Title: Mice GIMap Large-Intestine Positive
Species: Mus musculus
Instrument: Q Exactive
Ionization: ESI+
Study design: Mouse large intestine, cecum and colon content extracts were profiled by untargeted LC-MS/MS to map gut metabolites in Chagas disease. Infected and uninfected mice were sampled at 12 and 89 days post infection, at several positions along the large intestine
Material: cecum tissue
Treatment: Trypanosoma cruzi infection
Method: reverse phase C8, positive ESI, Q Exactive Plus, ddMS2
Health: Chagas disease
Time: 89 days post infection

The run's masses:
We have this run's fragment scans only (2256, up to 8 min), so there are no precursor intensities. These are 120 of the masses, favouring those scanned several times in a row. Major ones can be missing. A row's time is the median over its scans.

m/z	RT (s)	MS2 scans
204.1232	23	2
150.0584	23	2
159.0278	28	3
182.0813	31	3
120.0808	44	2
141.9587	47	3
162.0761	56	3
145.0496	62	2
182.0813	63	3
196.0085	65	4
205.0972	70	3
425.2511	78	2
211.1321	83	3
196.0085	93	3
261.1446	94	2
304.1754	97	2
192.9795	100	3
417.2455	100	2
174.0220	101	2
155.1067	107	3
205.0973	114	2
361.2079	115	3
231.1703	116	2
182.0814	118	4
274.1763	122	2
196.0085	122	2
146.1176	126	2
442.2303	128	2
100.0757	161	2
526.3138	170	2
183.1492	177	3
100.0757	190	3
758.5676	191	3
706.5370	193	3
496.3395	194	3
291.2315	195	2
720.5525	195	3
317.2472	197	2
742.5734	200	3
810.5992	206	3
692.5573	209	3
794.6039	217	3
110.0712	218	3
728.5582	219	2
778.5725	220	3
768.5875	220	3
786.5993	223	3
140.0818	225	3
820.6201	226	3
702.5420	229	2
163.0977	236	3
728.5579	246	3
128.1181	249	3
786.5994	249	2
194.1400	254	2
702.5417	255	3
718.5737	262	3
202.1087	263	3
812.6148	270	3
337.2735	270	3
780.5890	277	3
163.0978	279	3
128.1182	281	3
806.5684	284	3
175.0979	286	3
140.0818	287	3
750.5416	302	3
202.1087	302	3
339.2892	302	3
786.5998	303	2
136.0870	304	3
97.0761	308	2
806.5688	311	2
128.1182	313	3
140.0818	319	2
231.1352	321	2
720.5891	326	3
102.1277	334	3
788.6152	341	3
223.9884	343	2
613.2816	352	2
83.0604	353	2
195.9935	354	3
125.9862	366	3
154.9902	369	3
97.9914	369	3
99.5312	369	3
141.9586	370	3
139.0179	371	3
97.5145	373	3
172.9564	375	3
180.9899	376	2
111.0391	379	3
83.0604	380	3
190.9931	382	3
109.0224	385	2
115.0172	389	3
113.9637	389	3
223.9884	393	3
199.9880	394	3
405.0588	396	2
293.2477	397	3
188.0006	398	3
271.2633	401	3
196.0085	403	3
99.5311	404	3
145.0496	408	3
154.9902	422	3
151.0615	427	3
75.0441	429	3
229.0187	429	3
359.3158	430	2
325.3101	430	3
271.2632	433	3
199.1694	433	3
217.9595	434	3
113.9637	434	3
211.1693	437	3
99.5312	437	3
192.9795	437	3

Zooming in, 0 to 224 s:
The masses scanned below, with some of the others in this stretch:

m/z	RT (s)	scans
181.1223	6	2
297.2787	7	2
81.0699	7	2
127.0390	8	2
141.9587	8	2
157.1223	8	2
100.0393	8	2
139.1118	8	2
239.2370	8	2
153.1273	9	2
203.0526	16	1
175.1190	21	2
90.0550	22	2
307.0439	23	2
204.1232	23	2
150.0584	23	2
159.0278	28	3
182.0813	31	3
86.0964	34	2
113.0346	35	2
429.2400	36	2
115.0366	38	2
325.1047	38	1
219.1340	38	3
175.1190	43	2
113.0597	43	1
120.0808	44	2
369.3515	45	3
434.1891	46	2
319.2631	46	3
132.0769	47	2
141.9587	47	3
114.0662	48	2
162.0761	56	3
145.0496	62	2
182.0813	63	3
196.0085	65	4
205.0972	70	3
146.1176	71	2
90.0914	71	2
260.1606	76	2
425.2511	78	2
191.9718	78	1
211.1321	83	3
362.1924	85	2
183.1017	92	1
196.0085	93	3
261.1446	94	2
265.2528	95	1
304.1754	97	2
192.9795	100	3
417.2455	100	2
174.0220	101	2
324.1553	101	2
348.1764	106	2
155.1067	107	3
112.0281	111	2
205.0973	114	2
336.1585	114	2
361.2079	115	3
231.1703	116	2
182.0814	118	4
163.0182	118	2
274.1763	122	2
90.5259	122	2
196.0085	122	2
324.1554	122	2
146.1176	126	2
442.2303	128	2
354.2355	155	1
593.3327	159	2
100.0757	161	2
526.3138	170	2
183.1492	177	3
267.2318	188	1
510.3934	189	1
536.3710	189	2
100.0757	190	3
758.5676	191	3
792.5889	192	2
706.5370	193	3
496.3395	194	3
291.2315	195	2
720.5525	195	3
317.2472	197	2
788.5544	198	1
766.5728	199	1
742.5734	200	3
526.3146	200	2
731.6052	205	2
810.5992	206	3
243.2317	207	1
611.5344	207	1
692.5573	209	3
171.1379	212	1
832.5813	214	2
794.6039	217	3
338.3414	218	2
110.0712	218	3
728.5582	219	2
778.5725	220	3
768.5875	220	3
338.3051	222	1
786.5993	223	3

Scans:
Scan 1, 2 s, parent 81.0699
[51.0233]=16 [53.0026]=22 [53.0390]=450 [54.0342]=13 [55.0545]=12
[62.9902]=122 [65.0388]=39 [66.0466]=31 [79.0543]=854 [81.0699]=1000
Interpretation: The ion is C6H9+.

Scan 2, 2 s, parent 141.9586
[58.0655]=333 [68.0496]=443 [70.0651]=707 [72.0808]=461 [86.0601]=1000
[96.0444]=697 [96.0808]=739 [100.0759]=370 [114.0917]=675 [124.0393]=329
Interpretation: Probably not a sample metabolite as such: iron adduct ion, FeC3H4NO2+. A better scan would help confirm this. (p = 0.95)

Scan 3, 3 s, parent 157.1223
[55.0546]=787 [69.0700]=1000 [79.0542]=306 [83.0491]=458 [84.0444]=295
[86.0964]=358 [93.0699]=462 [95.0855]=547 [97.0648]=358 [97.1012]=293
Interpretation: Precursor loses C2H4O2 to 97.1012. Low-mass fragments fit 97.1012 C7H13+, 97.0648 C6H9O+, 95.0855 C7H11+, 86.0964 C5H12N+, 84.0444 C4H6NO+, 83.0491 C5H7O+, 69.0700 C5H9+, 55.0546 C4H7+. Often a marker: 86.0964 (leucine or isoleucine immonium), 84.0444 (glutamate or glutamine fragment); isomers are possible.

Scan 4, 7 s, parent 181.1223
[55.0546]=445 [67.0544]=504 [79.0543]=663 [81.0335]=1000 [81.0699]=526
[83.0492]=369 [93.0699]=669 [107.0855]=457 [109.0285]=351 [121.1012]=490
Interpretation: Precursor loses C2H4O2 to 121.1012. Low-mass fragments fit 121.1012 C9H13+, 109.0285 C6H5O2+, 107.0855 C8H11+, 93.0699 C7H9+, 83.0492 C5H7O+, 81.0699 C6H9+, 81.0335 C5H5O+, 79.0543 C6H7+, 67.0544 C5H7+, 55.0546 C4H7+.

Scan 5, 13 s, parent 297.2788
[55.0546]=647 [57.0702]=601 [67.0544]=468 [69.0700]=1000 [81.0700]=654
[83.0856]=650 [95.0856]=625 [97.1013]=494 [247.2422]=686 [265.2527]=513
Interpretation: Tentatively the lipid FA 18:1 methyl ester (C19H36O2, [M+H]+). (p = 0.65).
Annotated peaks:
  m/z 265.2527 C18H33O+ (CH4O lost)
  m/z 247.2422 C18H31+
  m/z 97.1013 C7H13+
  m/z 95.0856 C7H11+
  m/z 83.0856 C6H11+
  m/z 81.0700 C6H9+
  m/z 69.0700 C5H9+
  m/z 67.0544 C5H7+
  m/z 57.0702 C4H9+
  m/z 55.0546 C4H7+

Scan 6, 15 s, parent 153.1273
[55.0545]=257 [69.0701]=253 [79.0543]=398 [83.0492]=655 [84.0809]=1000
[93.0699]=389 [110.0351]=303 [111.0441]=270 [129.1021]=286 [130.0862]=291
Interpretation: Low-mass fragments fit 93.0699 C7H9+, 84.0809 C5H10N+, 83.0492 C5H7O+, 79.0543 C6H7+, 69.0701 C5H9+, 55.0545 C4H7+. Often a marker: 84.0809 (lysine or pipecolate immonium); isomers are possible.

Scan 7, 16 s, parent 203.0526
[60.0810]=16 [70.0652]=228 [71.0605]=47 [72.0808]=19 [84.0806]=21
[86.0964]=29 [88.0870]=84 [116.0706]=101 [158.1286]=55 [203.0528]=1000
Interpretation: Low-mass fragments fit 71.0605 C3H7N2+.

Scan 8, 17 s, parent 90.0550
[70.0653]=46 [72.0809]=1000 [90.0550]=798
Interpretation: The ion is C3H8NO2+. May be an in-source fragment.

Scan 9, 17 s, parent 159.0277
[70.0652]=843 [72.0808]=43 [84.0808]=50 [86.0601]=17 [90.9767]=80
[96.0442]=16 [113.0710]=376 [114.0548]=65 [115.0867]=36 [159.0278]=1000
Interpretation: Unassigned.

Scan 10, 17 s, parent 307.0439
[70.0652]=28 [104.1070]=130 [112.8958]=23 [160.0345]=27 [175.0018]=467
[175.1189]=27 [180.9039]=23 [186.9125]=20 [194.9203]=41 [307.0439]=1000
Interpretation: Likely Inosine, O=c1nc[nH]c2c1ncn2C1OC(CO)C(O)C1O (C10H12N4O5, [M+K]+). Another ion of the same compound would help confirm this. (p = 0.75).
Annotated peaks:
  m/z 307.0439 C10H12KN4O5+ (precursor)
  m/z 175.0018 C5H4KN4O+
  m/z 160.0345 C4H6N3O4+
  m/z 70.0652 C4H8N+

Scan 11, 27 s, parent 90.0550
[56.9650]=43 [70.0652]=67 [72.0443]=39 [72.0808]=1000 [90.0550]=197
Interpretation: The ion is C3H8NO2+. Some main peaks are unassigned, so the spectrum may be mixed.

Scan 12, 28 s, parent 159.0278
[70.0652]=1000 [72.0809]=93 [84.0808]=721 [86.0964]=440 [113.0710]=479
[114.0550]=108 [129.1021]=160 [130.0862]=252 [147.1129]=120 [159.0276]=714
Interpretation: Unknown.

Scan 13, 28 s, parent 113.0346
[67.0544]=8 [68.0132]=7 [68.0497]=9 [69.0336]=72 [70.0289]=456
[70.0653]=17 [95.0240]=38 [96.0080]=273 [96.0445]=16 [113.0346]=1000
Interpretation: Tentatively Uracil, O=c1cc[nH]c(=O)[nH]1 or a related isomer (C4H4N2O2, [M+H]+). (p = 0.58). Class: Diazines.
Annotated peaks:
  m/z 113.0346 C4H5N2O2+ (precursor)
  m/z 96.0080 C4H2NO2+ (NH3 lost)
  m/z 95.0240 C4H3N2O+ (H2O lost)
  m/z 70.0289 C3H4NO+ (HNCO lost)
Possible structures for C4H4N2O2 [M+H]+ (probability):
  Uracil, O=c1cc[nH]c(=O)[nH]1 (0.44)
  other (0.56)

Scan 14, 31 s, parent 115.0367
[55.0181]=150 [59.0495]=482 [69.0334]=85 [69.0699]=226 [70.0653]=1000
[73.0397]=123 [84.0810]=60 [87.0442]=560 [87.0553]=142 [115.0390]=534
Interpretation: Low-mass fragments fit 73.0397 C2H5N2O+, 59.0495 C3H7O+.

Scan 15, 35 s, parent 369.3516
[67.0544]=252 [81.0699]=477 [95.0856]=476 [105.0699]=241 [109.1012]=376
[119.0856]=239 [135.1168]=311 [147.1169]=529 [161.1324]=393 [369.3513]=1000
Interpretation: Low-mass fragments fit 161.1324 C12H17+, 147.1169 C11H15+, 135.1168 C10H15+, 119.0856 C9H11+, 109.1012 C8H13+, 105.0699 C8H9+, 95.0856 C7H11+, 81.0699 C6H9+, 67.0544 C5H7+.

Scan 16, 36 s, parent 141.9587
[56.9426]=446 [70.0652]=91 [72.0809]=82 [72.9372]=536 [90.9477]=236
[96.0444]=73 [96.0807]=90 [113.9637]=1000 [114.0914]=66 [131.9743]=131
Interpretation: Reads as inorganic or metal-containing ion. (p = 0.80)

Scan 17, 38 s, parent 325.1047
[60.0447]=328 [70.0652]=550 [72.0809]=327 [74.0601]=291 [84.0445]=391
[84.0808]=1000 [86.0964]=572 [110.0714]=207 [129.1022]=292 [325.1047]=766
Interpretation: Low-mass fragments fit 129.1022 C6H13N2O+, 110.0714 C5H8N3+, 86.0964 C5H12N+, 84.0808 C5H10N+, 84.0445 C4H6NO+, 74.0601 C3H8NO+, 72.0809 C4H10N+, 70.0652 C4H8N+, 60.0447 C2H6NO+. Often a marker: 110.0714 (histidine immonium), 86.0964 (leucine or isoleucine immonium), 84.0808 (lysine or pipecolate immonium); isomers are possible. Ranked ion formulas (unconfirmed): C15H13N6O3+, score 0.19.

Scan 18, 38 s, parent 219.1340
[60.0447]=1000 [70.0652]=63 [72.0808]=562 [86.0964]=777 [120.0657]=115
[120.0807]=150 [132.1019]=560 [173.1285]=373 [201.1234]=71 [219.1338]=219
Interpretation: Likely formula C9H18N2O4 ([M+H]+, ion C9H19N2O4+). (p = 1.00). Class: Carboxylic acids and derivatives.
Annotated peaks:
  m/z 219.1338 C9H19N2O4+ (precursor)
  m/z 201.1234 C9H17N2O3+ (H2O lost)
  m/z 173.1285 C8H17N2O2+ (CH2O2 lost)
  m/z 132.1019 C6H14NO2+ (C3H5NO2 lost)
  m/z 120.0807 C8H10N+
  m/z 120.0657 C4H10NO3+ (C5H9NO lost)
  m/z 86.0964 C5H12N+
  m/z 72.0808 C4H10N+
  m/z 70.0652 C4H8N+
  m/z 60.0447 C2H6NO+

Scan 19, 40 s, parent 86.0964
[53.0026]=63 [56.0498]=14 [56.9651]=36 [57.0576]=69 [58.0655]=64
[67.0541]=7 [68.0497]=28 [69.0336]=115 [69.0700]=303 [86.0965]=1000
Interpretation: Likely formula C5H11N ([M+H]+, ion C5H12N+). (p = 0.80).
Annotated peaks:
  m/z 86.0965 C5H12N+ (precursor)
  m/z 69.0700 C5H9+ (NH3 lost)
  m/z 58.0655 C3H8N+ (C2H4 lost)
  m/z 56.0498 C3H6N+ (C2H6 lost)
Possible structures for C5H11N [M+H]+ (probability):
  pentan-2-imine, CCCC(C)=N (0.11)
  Piperidine, C1CCNCC1 (0.10)
  other (0.79)

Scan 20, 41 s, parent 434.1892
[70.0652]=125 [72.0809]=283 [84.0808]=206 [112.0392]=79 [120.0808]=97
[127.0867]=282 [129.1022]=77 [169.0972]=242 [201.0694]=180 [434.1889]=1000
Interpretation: Likely formula C17H31N5O4S2 ([M+H]+, ion C17H32N5O4S2+). A better scan would help confirm this. (p = 0.81).
Annotated peaks:
  m/z 434.1889 C17H32N5O4S2+ (precursor)
  m/z 169.0972 C8H13N2O2+
  m/z 129.1022 C6H13N2O+
  m/z 127.0867 C6H11N2O+
  m/z 120.0808 C8H10N+
  m/z 112.0392 C5H6NO2+
  m/z 84.0808 C5H10N+
  m/z 72.0809 C4H10N+
  m/z 70.0652 C4H8N+

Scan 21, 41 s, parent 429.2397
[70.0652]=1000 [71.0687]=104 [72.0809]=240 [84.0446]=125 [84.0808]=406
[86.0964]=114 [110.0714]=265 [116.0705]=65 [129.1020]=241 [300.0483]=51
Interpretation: Low-mass fragments fit 129.1020 C6H13N2O+, 116.0705 C5H10NO2+, 110.0714 C5H8N3+, 86.0964 C5H12N+, 84.0808 C5H10N+, 84.0446 C4H6NO+, 72.0809 C4H10N+, 70.0652 C4H8N+. Often a marker: 110.0714 (histidine immonium), 84.0808 (lysine or pipecolate immonium), 70.0652 (proline immonium); isomers are possible.

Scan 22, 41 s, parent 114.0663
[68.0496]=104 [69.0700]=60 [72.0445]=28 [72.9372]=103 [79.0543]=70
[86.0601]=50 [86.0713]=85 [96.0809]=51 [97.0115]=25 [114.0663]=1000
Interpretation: The ion is C4H8N3O+.

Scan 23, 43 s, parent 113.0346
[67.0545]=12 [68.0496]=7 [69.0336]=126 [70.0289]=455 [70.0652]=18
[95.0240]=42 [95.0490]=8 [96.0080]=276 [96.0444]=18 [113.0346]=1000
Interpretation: Tentatively Uracil, O=c1cc[nH]c(=O)[nH]1 or a related isomer (C4H4N2O2, [M+H]+). (p = 0.58).
Annotated peaks:
  m/z 113.0346 C4H5N2O2+ (precursor)
  m/z 96.0080 C4H2NO2+ (NH3 lost)
  m/z 95.0240 C4H3N2O+ (H2O lost)
  m/z 70.0289 C3H4NO+ (HNCO lost)
Possible structures for C4H4N2O2 [M+H]+ (probability):
  Uracil, O=c1cc[nH]c(=O)[nH]1 (0.44)
  other (0.56)

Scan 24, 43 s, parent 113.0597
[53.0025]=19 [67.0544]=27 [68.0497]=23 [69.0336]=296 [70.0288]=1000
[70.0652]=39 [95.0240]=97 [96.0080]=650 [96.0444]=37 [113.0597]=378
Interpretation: Likely formula C6H8O2 ([M+H]+, ion C6H9O2+).

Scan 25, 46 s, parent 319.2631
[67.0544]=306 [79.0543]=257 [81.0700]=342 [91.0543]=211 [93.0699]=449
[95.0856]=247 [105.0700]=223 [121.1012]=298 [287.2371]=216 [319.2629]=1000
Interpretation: Precursor loses CH4O to 287.2371. Low-mass fragments fit 121.1012 C9H13+, 105.0700 C8H9+, 95.0856 C7H11+, 93.0699 C7H9+, 91.0543 C7H7+, 81.0700 C6H9+, 79.0543 C6H7+, 67.0544 C5H7+. Often a marker: 91.0543 (benzyl or tropylium); isomers are possible.

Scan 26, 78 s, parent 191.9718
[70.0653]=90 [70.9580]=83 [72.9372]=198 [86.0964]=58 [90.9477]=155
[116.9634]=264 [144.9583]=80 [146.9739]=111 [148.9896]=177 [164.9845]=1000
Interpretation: Reads as inorganic or metal-containing ion. (p = 0.80)

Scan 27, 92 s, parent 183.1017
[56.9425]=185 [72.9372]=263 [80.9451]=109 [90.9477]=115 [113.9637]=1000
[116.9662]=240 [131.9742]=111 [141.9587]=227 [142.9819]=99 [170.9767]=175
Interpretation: Tentative composition C10H15O3+. Some main peaks are unassigned, so the spectrum may be mixed.

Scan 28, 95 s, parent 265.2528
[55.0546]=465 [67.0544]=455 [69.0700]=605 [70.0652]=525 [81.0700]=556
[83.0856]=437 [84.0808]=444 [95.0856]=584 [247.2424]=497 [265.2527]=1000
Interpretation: Precursor loses H2O to 247.2424. Low-mass fragments fit 95.0856 C7H11+, 83.0856 C6H11+, 81.0700 C6H9+, 69.0700 C5H9+, 67.0544 C5H7+, 55.0546 C4H7+.

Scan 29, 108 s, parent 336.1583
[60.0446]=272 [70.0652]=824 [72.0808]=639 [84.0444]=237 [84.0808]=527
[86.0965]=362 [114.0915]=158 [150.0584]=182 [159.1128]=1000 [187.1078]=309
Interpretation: Tentatively Ser-Val-Met, CSCCC(NC(=O)C(NC(=O)C(N)CO)C(C)C)C(=O)O or a related isomer (C13H25N3O5S, [M+H]+). (p = 0.61).
Annotated peaks:
  m/z 187.1078 C8H15N2O3+
  m/z 159.1128 C7H15N2O2+
  m/z 150.0584 C5H12NO2S+
  m/z 114.0915 C6H12NO+
  m/z 86.0965 C5H12N+
  m/z 84.0808 C5H10N+
  m/z 84.0444 C4H6NO+
  m/z 72.0808 C4H10N+
  m/z 70.0652 C4H8N+
  m/z 60.0446 C2H6NO+

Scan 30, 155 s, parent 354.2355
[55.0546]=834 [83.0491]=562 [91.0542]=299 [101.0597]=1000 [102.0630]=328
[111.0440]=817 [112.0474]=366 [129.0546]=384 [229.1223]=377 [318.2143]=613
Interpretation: Tentative composition C20H33O5+. The selected precursor is its M+1 isotope peak. (p = 0.82)

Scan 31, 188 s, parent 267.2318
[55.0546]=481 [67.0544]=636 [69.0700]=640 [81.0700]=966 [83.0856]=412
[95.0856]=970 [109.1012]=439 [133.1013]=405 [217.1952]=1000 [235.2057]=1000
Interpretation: The ion is C17H31O2+. (p = 1.00).
Annotated peaks:
  m/z 235.2057 C16H27O+ (CH4O lost)
  m/z 217.1952 C16H25+
  m/z 133.1013 C10H13+
  m/z 109.1012 C8H13+
  m/z 95.0856 C7H11+
  m/z 83.0856 C6H11+
  m/z 81.0700 C6H9+
  m/z 69.0700 C5H9+
  m/z 67.0544 C5H7+
  m/z 55.0546 C4H7+

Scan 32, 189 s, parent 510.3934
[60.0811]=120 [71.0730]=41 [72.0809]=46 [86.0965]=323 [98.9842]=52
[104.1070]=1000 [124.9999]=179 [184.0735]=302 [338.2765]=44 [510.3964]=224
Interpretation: Likely formula C26H56NO6P ([M+H]+, ion C26H57NO6P+). (p = 0.91).
Annotated peaks:
  m/z 510.3964 C26H57NO6P+ (precursor)
  m/z 184.0735 C5H15NO4P+
  m/z 124.9999 C2H6O4P+
  m/z 104.1070 C5H14NO+
  m/z 98.9842 H4O4P+
  m/z 86.0965 C5H12N+
  m/z 72.0809 C4H10N+
  m/z 60.0811 C3H10N+

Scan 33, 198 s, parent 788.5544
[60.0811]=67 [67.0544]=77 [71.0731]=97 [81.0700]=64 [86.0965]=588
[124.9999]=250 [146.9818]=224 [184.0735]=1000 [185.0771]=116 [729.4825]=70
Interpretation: Tentative composition C44H80NNaO7P+. (p = 0.89).
Annotated peaks:
  m/z 729.4825 C41H71NaO7P+ (C3H9N lost)
  m/z 146.9818 C2H5NaO4P+
  m/z 86.0965 C5H12N+
  m/z 81.0700 C6H9+
  m/z 67.0544 C5H7+
  m/z 60.0811 C3H10N+

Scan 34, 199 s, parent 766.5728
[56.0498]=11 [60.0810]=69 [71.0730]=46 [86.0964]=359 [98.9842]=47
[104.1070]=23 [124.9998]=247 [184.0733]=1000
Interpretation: Lipid: PC O-36:5 (C44H80NO7P, [M+H]+).
Annotated peaks:
  m/z 184.0733 C5H15NO4P+
  m/z 124.9998 C2H6O4P+
  m/z 98.9842 H4O4P+
  m/z 86.0964 C5H12N+
  m/z 60.0810 C3H10N+

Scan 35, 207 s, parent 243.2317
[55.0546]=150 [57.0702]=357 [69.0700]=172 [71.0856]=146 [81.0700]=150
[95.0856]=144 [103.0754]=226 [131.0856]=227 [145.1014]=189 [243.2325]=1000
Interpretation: Tentatively Pentadecanoic acid, CCCCCCCCCCCCCCC(=O)O or a related isomer (C15H30O2, [M+H]+). (p = 0.62).
Annotated peaks:
  m/z 243.2325 C15H31O2+ (precursor)
  m/z 103.0754 C5H11O2+
  m/z 95.0856 C7H11+
  m/z 81.0700 C6H9+
  m/z 71.0856 C5H11+
  m/z 69.0700 C5H9+
  m/z 57.0702 C4H9+
  m/z 55.0546 C4H7+
Possible structures for C15H30O2 [M+H]+ (probability):
  Pentadecanoic acid, CCCCCCCCCCCCCCC(=O)O (0.17)
  other (0.83)

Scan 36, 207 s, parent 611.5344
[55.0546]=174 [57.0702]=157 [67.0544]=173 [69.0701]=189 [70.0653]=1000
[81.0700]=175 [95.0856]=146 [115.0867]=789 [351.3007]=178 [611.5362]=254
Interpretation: Tentatively 5-amino-2-(7-octadecanoyloxytridecanoylamino)pentanoic acid, CCCCCCCCCCCCCCCCCC(=O)OC(CCCCCC)CCCCCC(=O)NC(CCCN)C(=O)O or a related isomer (C36H70N2O5, [M+H]+). (p = 0.52).
Annotated peaks:
  m/z 611.5362 C36H71N2O5+ (precursor)
  m/z 351.3007 C21H39N2O2+
  m/z 115.0867 C5H11N2O+
  m/z 95.0856 C7H11+
  m/z 81.0700 C6H9+
  m/z 70.0653 C4H8N+
  m/z 69.0701 C5H9+
  m/z 67.0544 C5H7+
  m/z 57.0702 C4H9+
  m/z 55.0546 C4H7+

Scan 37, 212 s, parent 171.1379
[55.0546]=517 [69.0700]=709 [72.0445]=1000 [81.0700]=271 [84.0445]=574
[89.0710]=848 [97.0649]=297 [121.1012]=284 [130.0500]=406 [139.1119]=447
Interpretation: Likely formula C10H18O2 ([M+H]+, ion C10H19O2+). (p = 0.76).
Annotated peaks:
  m/z 139.1119 C9H15O+ (CH4O lost)
  m/z 121.1012 C9H13+
  m/z 97.0649 C6H9O+ (C4H10O lost)
  m/z 81.0700 C6H9+ (C4H10O2 lost)
  m/z 69.0700 C5H9+
  m/z 55.0546 C4H7+
Possible structures for C10H18O2 [M+H]+ (probability):
  delta-Decalactone, CCCCCC1CCCC(=O)O1 (0.07)
  other (0.93)

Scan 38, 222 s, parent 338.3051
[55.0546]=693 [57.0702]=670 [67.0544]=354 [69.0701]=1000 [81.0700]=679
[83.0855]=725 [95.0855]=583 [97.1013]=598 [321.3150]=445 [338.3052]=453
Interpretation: Tentative composition C21H40NO2+. Another ion of the same compound would help confirm this. (p = 0.88).
Annotated peaks:
  m/z 338.3052 C21H40NO2+ (precursor)
  m/z 97.1013 C7H13+
  m/z 95.0855 C7H11+
  m/z 83.0855 C6H11+
  m/z 81.0700 C6H9+
  m/z 69.0701 C5H9+
  m/z 67.0544 C5H7+
  m/z 57.0702 C4H9+
  m/z 55.0546 C4H7+

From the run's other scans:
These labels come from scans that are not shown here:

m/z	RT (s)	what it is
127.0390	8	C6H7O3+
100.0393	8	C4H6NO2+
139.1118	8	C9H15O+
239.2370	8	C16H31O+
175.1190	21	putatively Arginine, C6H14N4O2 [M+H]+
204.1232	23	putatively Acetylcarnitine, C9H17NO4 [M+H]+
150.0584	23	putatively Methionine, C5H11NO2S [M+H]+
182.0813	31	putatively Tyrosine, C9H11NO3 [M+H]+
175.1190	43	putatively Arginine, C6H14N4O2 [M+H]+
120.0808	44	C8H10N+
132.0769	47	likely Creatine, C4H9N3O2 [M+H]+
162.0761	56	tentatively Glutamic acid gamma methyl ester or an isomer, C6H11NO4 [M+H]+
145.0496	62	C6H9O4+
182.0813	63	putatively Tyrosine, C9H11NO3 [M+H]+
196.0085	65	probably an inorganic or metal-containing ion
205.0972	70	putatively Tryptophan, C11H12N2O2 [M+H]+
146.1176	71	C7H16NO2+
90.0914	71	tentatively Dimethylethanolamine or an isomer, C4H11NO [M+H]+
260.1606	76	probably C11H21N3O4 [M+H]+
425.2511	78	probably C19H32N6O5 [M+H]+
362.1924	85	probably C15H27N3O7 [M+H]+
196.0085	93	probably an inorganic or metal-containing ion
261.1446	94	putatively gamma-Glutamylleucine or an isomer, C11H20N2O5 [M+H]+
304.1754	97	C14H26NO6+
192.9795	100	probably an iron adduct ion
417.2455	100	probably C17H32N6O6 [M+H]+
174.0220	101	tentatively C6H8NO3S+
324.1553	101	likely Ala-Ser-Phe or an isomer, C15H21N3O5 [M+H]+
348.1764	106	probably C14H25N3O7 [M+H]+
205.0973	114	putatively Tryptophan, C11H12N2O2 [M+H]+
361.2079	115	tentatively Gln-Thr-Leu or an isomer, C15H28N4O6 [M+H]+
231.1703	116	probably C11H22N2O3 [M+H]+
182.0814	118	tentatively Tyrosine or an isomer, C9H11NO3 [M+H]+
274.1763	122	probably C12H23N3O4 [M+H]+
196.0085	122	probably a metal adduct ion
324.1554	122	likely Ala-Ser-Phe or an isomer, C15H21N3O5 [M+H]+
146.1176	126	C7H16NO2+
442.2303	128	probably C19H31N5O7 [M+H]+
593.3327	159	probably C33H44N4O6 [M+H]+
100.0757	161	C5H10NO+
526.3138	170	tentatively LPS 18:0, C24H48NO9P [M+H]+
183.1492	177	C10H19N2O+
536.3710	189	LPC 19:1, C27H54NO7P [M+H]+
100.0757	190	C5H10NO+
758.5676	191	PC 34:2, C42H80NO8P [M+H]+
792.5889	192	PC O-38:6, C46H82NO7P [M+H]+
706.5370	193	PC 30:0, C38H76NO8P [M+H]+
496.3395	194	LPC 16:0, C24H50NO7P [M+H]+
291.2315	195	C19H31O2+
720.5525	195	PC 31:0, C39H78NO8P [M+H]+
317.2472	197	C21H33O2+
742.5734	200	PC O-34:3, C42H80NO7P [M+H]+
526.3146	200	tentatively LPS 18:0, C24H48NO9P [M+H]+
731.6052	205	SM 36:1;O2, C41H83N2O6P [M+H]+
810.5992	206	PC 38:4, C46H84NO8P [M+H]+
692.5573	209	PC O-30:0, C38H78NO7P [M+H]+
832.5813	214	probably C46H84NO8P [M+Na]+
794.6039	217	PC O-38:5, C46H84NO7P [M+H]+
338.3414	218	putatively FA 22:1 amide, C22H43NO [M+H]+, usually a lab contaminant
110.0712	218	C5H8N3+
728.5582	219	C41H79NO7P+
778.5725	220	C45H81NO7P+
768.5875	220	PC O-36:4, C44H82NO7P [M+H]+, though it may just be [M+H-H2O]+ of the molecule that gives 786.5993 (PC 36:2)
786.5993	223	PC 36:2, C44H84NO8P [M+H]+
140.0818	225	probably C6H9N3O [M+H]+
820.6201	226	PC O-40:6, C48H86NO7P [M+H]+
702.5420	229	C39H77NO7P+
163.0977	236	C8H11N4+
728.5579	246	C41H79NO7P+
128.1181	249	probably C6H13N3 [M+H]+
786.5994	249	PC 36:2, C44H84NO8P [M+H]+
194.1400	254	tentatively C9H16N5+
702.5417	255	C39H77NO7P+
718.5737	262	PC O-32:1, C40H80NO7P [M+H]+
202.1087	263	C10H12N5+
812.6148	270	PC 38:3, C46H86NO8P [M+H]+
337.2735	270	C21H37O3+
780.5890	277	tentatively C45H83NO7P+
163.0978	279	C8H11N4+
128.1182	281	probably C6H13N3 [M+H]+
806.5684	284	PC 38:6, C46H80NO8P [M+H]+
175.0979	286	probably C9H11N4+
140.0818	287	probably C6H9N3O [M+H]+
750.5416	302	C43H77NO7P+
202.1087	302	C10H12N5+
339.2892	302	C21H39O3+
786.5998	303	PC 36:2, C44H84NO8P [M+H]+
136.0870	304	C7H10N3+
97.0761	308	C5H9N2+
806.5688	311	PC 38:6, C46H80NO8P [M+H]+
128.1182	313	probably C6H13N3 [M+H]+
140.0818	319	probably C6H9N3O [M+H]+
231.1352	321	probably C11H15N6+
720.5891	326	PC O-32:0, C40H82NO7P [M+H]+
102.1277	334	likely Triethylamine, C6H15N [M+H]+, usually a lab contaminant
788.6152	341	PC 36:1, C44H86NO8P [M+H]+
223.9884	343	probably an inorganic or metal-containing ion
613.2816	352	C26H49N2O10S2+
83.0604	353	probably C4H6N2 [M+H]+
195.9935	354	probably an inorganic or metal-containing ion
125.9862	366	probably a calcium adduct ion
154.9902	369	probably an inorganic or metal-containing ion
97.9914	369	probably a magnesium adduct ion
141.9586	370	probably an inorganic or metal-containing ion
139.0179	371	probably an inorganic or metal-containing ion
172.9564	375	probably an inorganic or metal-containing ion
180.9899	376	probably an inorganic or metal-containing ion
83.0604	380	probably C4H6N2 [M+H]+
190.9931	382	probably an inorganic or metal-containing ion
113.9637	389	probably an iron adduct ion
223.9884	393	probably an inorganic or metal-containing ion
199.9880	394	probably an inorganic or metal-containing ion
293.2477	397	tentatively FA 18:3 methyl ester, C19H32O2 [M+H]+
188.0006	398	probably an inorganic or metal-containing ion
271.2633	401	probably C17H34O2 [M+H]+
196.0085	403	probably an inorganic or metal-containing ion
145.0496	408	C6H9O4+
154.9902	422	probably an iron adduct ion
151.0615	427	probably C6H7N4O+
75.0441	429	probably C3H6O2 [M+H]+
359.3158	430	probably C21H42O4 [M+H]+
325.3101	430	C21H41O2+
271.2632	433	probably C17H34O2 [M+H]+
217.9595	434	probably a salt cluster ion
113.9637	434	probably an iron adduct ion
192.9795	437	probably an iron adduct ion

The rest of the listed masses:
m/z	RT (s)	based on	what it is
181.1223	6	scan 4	unknown
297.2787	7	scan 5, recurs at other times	tentatively FA 18:1 methyl ester, C19H36O2 [M+H]+ (perhaps background, or a peak's tail)
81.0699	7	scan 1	probably C6H9+
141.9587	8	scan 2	probably an iron adduct ion
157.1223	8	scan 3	unknown
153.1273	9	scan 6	unknown
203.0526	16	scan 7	unknown
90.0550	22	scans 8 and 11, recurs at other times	probably C3H8NO2+ (perhaps background, or a peak's tail)
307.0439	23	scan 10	likely Inosine, C10H12N4O5 [M+K]+
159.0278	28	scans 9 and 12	unknown
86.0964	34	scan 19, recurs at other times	probably C5H11N [M+H]+ (perhaps background, or a peak's tail)
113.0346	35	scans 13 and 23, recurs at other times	tentatively Uracil or an isomer, C4H4N2O2 [M+H]+ (perhaps background, or a peak's tail)
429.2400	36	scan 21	unknown
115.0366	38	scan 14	unknown
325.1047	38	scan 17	unknown
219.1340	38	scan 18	probably C9H18N2O4 [M+H]+
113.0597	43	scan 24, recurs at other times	probably C6H8O2 [M+H]+ (perhaps background, or a peak's tail)
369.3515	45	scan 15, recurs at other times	unknown (perhaps background, or a peak's tail)
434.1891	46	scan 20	probably C17H31N5O4S2 [M+H]+
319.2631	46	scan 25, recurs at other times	unknown (perhaps background, or a peak's tail)
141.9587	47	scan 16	probably an inorganic or metal-containing ion
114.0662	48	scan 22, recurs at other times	probably C4H8N3O+ (perhaps background, or a peak's tail)
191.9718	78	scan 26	probably an inorganic or metal-containing ion
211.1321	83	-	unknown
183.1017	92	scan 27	tentatively C10H15O3+ (the spectrum may be mixed)
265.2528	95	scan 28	unknown
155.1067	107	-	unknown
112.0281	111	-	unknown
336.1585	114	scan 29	tentatively Ser-Val-Met or an isomer, C13H25N3O5S [M+H]+
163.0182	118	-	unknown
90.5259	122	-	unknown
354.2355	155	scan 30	perhaps an isotope peak of C20H33O5+
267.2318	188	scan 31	C17H31O2+
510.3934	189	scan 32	probably C26H56NO6P [M+H]+
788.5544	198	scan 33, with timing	probably [M+Na]+ of the molecule that gives 766.5728 (PC O-36:5)
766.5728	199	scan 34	PC O-36:5, C44H80NO7P [M+H]+
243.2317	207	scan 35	tentatively Pentadecanoic acid or an isomer, C15H30O2 [M+H]+
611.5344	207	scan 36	tentatively 5-amino-2-(7-octadecanoyloxytridecanoylamino)pentanoic acid or an isomer, C36H70N2O5 [M+H]+
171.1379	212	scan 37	probably C10H18O2 [M+H]+
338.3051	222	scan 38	tentatively C21H40NO2+
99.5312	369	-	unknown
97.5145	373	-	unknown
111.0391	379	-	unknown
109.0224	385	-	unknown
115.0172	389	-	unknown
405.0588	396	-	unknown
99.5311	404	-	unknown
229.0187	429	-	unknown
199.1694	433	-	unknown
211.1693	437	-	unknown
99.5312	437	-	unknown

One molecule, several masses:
- At 199 s, 2 masses probably come from one molecule, PC O-36:5 (C44H80NO7P): 766.5728 [M+H]+ and 788.5544 [M+Na]+.